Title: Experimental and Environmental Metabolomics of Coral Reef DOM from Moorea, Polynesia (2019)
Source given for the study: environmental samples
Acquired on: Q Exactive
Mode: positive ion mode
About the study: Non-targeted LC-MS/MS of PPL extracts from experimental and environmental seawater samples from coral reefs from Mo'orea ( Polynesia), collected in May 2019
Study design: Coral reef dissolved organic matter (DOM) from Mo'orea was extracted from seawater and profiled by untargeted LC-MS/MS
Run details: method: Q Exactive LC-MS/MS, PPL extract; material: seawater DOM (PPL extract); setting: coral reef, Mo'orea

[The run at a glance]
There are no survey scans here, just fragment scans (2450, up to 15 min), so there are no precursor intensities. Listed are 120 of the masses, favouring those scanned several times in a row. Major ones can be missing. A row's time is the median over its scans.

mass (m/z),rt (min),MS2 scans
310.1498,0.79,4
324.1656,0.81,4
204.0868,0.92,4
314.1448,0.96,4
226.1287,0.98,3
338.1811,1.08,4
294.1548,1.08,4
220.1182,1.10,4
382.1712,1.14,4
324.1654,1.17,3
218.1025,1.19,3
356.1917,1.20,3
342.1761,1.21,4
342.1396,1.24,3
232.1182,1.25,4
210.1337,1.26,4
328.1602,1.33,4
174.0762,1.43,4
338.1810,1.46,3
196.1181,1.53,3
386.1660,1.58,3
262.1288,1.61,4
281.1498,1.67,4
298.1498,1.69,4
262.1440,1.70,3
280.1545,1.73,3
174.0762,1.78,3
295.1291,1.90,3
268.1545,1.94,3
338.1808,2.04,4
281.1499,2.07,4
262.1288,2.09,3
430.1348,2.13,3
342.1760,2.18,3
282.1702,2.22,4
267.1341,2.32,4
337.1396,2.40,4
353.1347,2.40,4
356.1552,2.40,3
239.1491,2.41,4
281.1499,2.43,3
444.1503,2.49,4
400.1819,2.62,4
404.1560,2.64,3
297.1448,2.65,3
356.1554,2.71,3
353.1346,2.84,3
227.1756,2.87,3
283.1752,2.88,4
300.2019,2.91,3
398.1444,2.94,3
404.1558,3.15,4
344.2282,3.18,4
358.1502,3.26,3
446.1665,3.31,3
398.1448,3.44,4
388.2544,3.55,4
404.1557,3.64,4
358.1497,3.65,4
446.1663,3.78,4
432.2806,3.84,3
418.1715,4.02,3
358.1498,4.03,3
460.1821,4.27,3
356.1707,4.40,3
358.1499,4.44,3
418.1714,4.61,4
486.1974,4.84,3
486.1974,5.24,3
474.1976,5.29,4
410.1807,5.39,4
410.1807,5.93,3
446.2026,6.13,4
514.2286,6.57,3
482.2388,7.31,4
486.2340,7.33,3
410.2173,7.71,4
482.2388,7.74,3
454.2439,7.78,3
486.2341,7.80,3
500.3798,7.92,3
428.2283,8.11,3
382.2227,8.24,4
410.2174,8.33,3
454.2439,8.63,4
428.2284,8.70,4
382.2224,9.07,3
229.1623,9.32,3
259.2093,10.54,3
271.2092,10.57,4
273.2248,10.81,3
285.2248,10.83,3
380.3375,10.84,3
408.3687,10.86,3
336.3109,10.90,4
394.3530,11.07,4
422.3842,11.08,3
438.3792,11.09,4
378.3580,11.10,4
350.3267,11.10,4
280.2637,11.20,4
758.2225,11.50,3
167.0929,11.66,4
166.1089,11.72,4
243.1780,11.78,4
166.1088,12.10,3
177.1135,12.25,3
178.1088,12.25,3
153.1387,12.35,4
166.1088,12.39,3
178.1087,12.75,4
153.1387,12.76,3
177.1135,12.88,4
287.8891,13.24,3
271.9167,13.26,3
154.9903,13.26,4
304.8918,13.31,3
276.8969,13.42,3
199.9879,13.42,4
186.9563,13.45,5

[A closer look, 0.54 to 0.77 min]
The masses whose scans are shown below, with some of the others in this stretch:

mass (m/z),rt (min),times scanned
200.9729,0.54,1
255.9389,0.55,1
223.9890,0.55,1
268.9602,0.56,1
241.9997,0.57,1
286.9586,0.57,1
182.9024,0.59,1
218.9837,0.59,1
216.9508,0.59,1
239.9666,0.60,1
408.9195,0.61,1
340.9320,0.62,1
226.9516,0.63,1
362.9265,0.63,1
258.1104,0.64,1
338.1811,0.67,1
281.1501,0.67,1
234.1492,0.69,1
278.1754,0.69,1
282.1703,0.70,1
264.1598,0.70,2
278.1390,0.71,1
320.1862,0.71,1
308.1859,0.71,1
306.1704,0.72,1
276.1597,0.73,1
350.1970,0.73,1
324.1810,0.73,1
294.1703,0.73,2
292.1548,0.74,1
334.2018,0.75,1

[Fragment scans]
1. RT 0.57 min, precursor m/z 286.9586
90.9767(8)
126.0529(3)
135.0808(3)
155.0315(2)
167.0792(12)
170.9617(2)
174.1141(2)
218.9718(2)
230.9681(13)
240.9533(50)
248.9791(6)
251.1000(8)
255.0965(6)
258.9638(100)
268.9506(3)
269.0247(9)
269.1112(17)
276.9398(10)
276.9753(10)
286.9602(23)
Reads as inorganic or metal-containing ion. Confidence 0.80.

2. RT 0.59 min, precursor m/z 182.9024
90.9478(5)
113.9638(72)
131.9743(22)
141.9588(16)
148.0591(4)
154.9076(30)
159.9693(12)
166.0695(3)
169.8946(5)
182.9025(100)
Reads as inorganic or metal-containing ion. Confidence 0.80.

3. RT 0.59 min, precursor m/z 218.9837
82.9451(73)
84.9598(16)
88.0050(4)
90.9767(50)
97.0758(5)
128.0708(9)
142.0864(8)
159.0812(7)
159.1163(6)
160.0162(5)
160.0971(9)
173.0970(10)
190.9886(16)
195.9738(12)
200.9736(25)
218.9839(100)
Reads as inorganic or metal-containing ion. Confidence 0.80.

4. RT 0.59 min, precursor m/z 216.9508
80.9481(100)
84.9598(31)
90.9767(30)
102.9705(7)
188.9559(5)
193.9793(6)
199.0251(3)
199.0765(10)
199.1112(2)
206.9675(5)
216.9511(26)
Reads as inorganic or metal-containing ion. Confidence 0.80.

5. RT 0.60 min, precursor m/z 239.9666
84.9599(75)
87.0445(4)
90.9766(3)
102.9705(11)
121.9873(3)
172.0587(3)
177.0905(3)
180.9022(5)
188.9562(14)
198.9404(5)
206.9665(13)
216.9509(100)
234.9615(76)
Reads as inorganic or metal-containing ion. Confidence 0.80.

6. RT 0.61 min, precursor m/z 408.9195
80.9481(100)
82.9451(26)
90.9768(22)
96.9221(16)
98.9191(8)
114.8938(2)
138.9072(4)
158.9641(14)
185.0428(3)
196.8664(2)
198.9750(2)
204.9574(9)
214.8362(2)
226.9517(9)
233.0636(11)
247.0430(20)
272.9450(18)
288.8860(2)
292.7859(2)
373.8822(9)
Reads as inorganic or metal-containing ion. Confidence 0.80.

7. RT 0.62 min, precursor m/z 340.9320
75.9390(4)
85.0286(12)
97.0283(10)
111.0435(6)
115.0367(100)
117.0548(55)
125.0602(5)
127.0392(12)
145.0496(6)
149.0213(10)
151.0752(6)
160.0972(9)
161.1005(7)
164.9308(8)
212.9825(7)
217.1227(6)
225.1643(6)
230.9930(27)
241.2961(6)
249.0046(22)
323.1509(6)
Reads as inorganic or metal-containing ion. A better scan would help confirm this. Confidence 0.78.

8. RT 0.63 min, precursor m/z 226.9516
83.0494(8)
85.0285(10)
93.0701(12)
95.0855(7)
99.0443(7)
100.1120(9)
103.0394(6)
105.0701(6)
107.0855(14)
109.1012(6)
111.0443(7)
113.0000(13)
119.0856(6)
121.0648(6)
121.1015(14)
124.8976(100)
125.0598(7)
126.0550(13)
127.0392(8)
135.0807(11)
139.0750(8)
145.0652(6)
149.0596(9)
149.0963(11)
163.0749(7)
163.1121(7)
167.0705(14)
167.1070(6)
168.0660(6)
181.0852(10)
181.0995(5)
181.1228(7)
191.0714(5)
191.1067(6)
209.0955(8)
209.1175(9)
Reads as salt cluster ion. A better scan would help confirm this. Confidence 0.95.

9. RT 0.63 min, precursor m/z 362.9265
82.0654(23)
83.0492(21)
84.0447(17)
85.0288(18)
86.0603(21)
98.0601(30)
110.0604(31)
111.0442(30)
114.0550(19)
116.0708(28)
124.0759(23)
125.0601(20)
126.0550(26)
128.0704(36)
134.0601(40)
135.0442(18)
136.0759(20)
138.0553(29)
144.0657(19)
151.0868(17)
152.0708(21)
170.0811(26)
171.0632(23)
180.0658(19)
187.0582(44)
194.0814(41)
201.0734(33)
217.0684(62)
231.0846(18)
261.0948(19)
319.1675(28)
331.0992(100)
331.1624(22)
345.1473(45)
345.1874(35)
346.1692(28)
Reads as salt cluster ion. A better scan would help confirm this. Confidence 0.78.

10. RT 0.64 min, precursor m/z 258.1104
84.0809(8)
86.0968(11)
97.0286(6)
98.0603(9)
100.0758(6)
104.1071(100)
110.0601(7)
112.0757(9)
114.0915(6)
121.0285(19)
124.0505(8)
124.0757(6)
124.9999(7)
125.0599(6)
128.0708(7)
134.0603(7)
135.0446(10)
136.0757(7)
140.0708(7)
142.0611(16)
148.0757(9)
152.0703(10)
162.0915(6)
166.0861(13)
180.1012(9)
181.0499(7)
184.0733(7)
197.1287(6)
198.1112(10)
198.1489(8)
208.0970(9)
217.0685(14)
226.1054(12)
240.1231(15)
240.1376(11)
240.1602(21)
Tentative composition C8H21NO6P+. Confidence 0.90. Class: Glycerophospholipids.
Peaks: 84.0809 = C5H10N+ | 86.0968 = C5H12N+ | 97.0286 = C5H5O2+ | 98.0603 = C5H8NO+ | 100.0758 = C5H10NO+ | 104.1071 = C5H14NO+ | 110.0601 = C6H8NO+ | 112.0757 = C6H10NO+ | 114.0915 = C6H12NO+ | 121.0285 = C7H5O2+ | 124.0757 = C7H10NO+ | 124.9999 = C2H6O4P+ | 125.0599 = C7H9O2+ | 128.0708 = C6H10NO2+ | 134.0603 = C8H8NO+ | 135.0446 = C8H7O2+ | 136.0757 = C8H10NO+ | 140.0708 = C7H10NO2+ | 152.0703 = C8H10NO2+ | 184.0733 = C5H15NO4P+ (loss of C3H6O2)

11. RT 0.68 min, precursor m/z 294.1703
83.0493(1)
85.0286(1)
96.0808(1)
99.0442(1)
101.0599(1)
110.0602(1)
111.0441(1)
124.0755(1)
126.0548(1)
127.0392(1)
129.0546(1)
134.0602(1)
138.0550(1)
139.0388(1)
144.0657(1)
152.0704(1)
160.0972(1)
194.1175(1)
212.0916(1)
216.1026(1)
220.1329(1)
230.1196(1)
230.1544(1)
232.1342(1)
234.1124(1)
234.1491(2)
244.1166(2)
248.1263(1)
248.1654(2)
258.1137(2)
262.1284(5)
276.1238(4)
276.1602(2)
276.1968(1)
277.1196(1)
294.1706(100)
Tentative composition C16H24NO4+. Confidence 0.54.
Peaks: 83.0493 = C5H7O+ | 85.0286 = C4H5O2+ | 96.0808 = C6H10N+ | 99.0442 = C5H7O2+ | 101.0599 = C5H9O2+ | 110.0602 = C6H8NO+ | 111.0441 = C6H7O2+ | 124.0755 = C7H10NO+ | 126.0548 = C6H8NO2+ | 127.0392 = C6H7O3+ | 129.0546 = C6H9O3+ | 134.0602 = C8H8NO+ | 138.0550 = C7H8NO2+ | 139.0388 = C7H7O3+ | 144.0657 = C6H10NO3+ | 152.0704 = C8H10NO2+ | 160.0972 = C7H14NO3+ | 194.1175 = C11H16NO2+ | 212.0916 = C10H14NO4+ (loss of C6H10) | 216.1026 = C13H14NO2+ | 220.1329 = C13H18NO2+ (loss of C3H6O2) | 230.1544 = C15H20NO+ (loss of CH2O2 + H2O) | 232.1342 = C14H18NO2+ (loss of C2H6O2) | 234.1124 = C13H16NO3+ (loss of C3H8O) | 234.1491 = C14H20NO2+ (loss of C2H4O2) | 248.1654 = C15H22NO2+ (loss of CH2O2) | 276.1602 = C16H22NO3+ (loss of H2O) | 294.1706 = C16H24NO4+ precursor

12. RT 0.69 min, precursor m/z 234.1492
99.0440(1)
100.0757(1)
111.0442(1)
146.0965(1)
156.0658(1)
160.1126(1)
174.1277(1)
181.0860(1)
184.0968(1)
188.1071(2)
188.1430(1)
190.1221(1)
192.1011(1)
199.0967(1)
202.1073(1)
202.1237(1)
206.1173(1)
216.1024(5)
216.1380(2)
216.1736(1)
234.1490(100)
The ion is C14H20NO2+. Confidence 1.00.
Peaks: 99.0440 = C5H7O2+ | 100.0757 = C5H10NO+ | 111.0442 = C6H7O2+ | 146.0965 = C10H12N+ (loss of C4H8O2) | 160.1126 = C11H14N+ (loss of C3H6O2) | 174.1277 = C12H16N+ (loss of C2H4O2) | 188.1071 = C12H14NO+ (loss of C2H6O) | 188.1430 = C13H18N+ (loss of CH2O2) | 190.1221 = C12H16NO+ (loss of C2H4O) | 202.1237 = C13H16NO+ (loss of CH4O) | 206.1173 = C12H16NO2+ (loss of C2H4) | 216.1380 = C14H18NO+ (loss of H2O) | 234.1490 = C14H20NO2+ precursor

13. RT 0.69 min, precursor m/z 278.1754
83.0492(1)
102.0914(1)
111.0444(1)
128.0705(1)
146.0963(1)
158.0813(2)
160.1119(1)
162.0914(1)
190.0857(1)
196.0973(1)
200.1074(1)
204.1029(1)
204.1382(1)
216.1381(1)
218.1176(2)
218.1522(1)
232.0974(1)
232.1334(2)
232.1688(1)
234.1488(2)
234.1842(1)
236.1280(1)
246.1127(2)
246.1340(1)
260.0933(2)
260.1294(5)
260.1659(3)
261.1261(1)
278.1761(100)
Tentative composition C16H24NO3+. Confidence 0.80.
Peaks: 83.0492 = C5H7O+ | 102.0914 = C5H12NO+ | 111.0444 = C6H7O2+ | 128.0705 = C6H10NO2+ | 146.0963 = C10H12N+ | 158.0813 = C7H12NO3+ | 160.1119 = C11H14N+ | 162.0914 = C10H12NO+ | 190.0857 = C11H12NO2+ (loss of C5H12O) | 196.0973 = C10H14NO3+ (loss of C6H10) | 200.1074 = C13H14NO+ | 204.1029 = C12H14NO2+ (loss of C4H10O) | 204.1382 = C13H18NO+ (loss of C3H6O2) | 216.1381 = C14H18NO+ (loss of C2H6O2) | 218.1176 = C13H16NO2+ (loss of C3H8O) | 232.1334 = C14H18NO2+ (loss of C2H6O) | 234.1488 = C14H20NO2+ (loss of C2H4O) | 236.1280 = C13H18NO3+ (loss of C3H6) | 278.1761 = C16H24NO3+ precursor

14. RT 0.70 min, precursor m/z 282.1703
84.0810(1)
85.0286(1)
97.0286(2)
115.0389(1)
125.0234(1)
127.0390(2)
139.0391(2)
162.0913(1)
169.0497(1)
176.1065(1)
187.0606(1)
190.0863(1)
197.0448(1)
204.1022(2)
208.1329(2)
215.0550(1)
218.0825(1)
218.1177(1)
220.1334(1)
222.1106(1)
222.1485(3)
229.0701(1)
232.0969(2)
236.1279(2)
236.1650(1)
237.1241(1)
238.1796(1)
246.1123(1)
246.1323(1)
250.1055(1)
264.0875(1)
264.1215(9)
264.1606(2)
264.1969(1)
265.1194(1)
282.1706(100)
Tentative composition C15H24NO4+. Confidence 0.82.
Peaks: 84.0810 = C5H10N+ | 85.0286 = C4H5O2+ | 97.0286 = C5H5O2+ | 115.0389 = C5H7O3+ | 125.0234 = C6H5O3+ | 127.0390 = C6H7O3+ | 139.0391 = C7H7O3+ | 162.0913 = C10H12NO+ | 169.0497 = C8H9O4+ | 176.1065 = C11H14NO+ | 204.1022 = C12H14NO2+ | 208.1329 = C12H18NO2+ (loss of C3H6O2) | 218.1177 = C13H16NO2+ | 220.1334 = C13H18NO2+ (loss of C2H6O2) | 222.1485 = C13H20NO2+ (loss of C2H4O2) | 236.1279 = C13H18NO3+ (loss of C2H6O) | 236.1650 = C14H22NO2+ (loss of CH2O2) | 238.1796 = C14H24NO2+ (loss of CO2) | 264.1606 = C15H22NO3+ (loss of H2O) | 282.1706 = C15H24NO4+ precursor

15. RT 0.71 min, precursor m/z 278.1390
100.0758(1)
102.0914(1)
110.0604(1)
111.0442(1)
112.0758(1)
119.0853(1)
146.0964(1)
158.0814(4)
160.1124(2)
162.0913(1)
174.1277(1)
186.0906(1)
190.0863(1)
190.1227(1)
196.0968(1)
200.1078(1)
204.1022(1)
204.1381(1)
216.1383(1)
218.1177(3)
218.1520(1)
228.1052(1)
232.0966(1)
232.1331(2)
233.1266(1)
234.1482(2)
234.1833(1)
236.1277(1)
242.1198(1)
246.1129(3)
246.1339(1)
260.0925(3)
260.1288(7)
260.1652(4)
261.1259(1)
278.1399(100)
Likely formula C15H19NO4 ([M+H]+, ion C15H20NO4+). Confidence 0.85.
Peaks: 100.0758 = C5H10NO+ | 102.0914 = C5H12NO+ | 110.0604 = C6H8NO+ | 111.0442 = C6H7O2+ | 112.0758 = C6H10NO+ | 119.0853 = C9H11+ | 146.0964 = C10H12N+ | 158.0814 = C7H12NO3+ | 160.1124 = C11H14N+ | 162.0913 = C10H12NO+ | 174.1277 = C12H16N+ | 186.0906 = C12H12NO+ (loss of C3H8O3) | 190.0863 = C11H12NO2+ (loss of C4H8O2) | 190.1227 = C12H16NO+ (loss of C3H4O3) | 196.0968 = C10H14NO3+ (loss of C5H6O) | 200.1078 = C13H14NO+ (loss of C2H6O3) | 204.1022 = C12H14NO2+ (loss of C3H6O2) | 204.1381 = C13H18NO+ (loss of C2H2O3) | 216.1383 = C14H18NO+ (loss of CH2O3) | 218.1177 = C13H16NO2+ (loss of C2H4O2) | 232.0966 = C13H14NO3+ (loss of C2H6O) | 232.1331 = C14H18NO2+ (loss of CH2O2) | 234.1482 = C14H20NO2+ (loss of CO2) | 236.1277 = C13H18NO3+ (loss of C2H2O) | 246.1129 = C14H16NO3+ (loss of CH4O) | 260.1288 = C15H18NO3+ (loss of H2O) | 278.1399 = C15H20NO4+ precursor

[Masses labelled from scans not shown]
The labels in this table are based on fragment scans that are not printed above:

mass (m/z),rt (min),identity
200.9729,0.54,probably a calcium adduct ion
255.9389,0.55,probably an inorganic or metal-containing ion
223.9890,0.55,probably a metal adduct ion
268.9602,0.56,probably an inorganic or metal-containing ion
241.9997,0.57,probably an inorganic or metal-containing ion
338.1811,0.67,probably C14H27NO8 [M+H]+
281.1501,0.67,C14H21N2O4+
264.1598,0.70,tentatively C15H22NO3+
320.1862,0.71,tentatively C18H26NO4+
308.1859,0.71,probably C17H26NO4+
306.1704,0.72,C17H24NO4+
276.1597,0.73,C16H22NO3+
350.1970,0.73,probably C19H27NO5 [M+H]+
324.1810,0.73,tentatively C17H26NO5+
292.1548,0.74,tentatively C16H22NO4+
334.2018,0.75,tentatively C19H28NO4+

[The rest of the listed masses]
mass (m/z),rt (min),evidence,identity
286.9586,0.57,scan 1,probably an inorganic or metal-containing ion
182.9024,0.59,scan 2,probably an inorganic or metal-containing ion
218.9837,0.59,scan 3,probably an inorganic or metal-containing ion
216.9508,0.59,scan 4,probably an inorganic or metal-containing ion
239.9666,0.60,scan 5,probably an inorganic or metal-containing ion
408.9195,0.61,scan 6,probably an inorganic or metal-containing ion
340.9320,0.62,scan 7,probably an inorganic or metal-containing ion
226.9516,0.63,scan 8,probably a salt cluster ion
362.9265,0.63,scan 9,probably a salt cluster ion
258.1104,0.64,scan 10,tentatively C8H21NO6P+
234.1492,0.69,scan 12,C14H20NO2+
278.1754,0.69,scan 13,tentatively C16H24NO3+
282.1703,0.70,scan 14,tentatively C15H24NO4+
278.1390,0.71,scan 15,probably C15H19NO4 [M+H]+
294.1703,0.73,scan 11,tentatively C16H24NO4+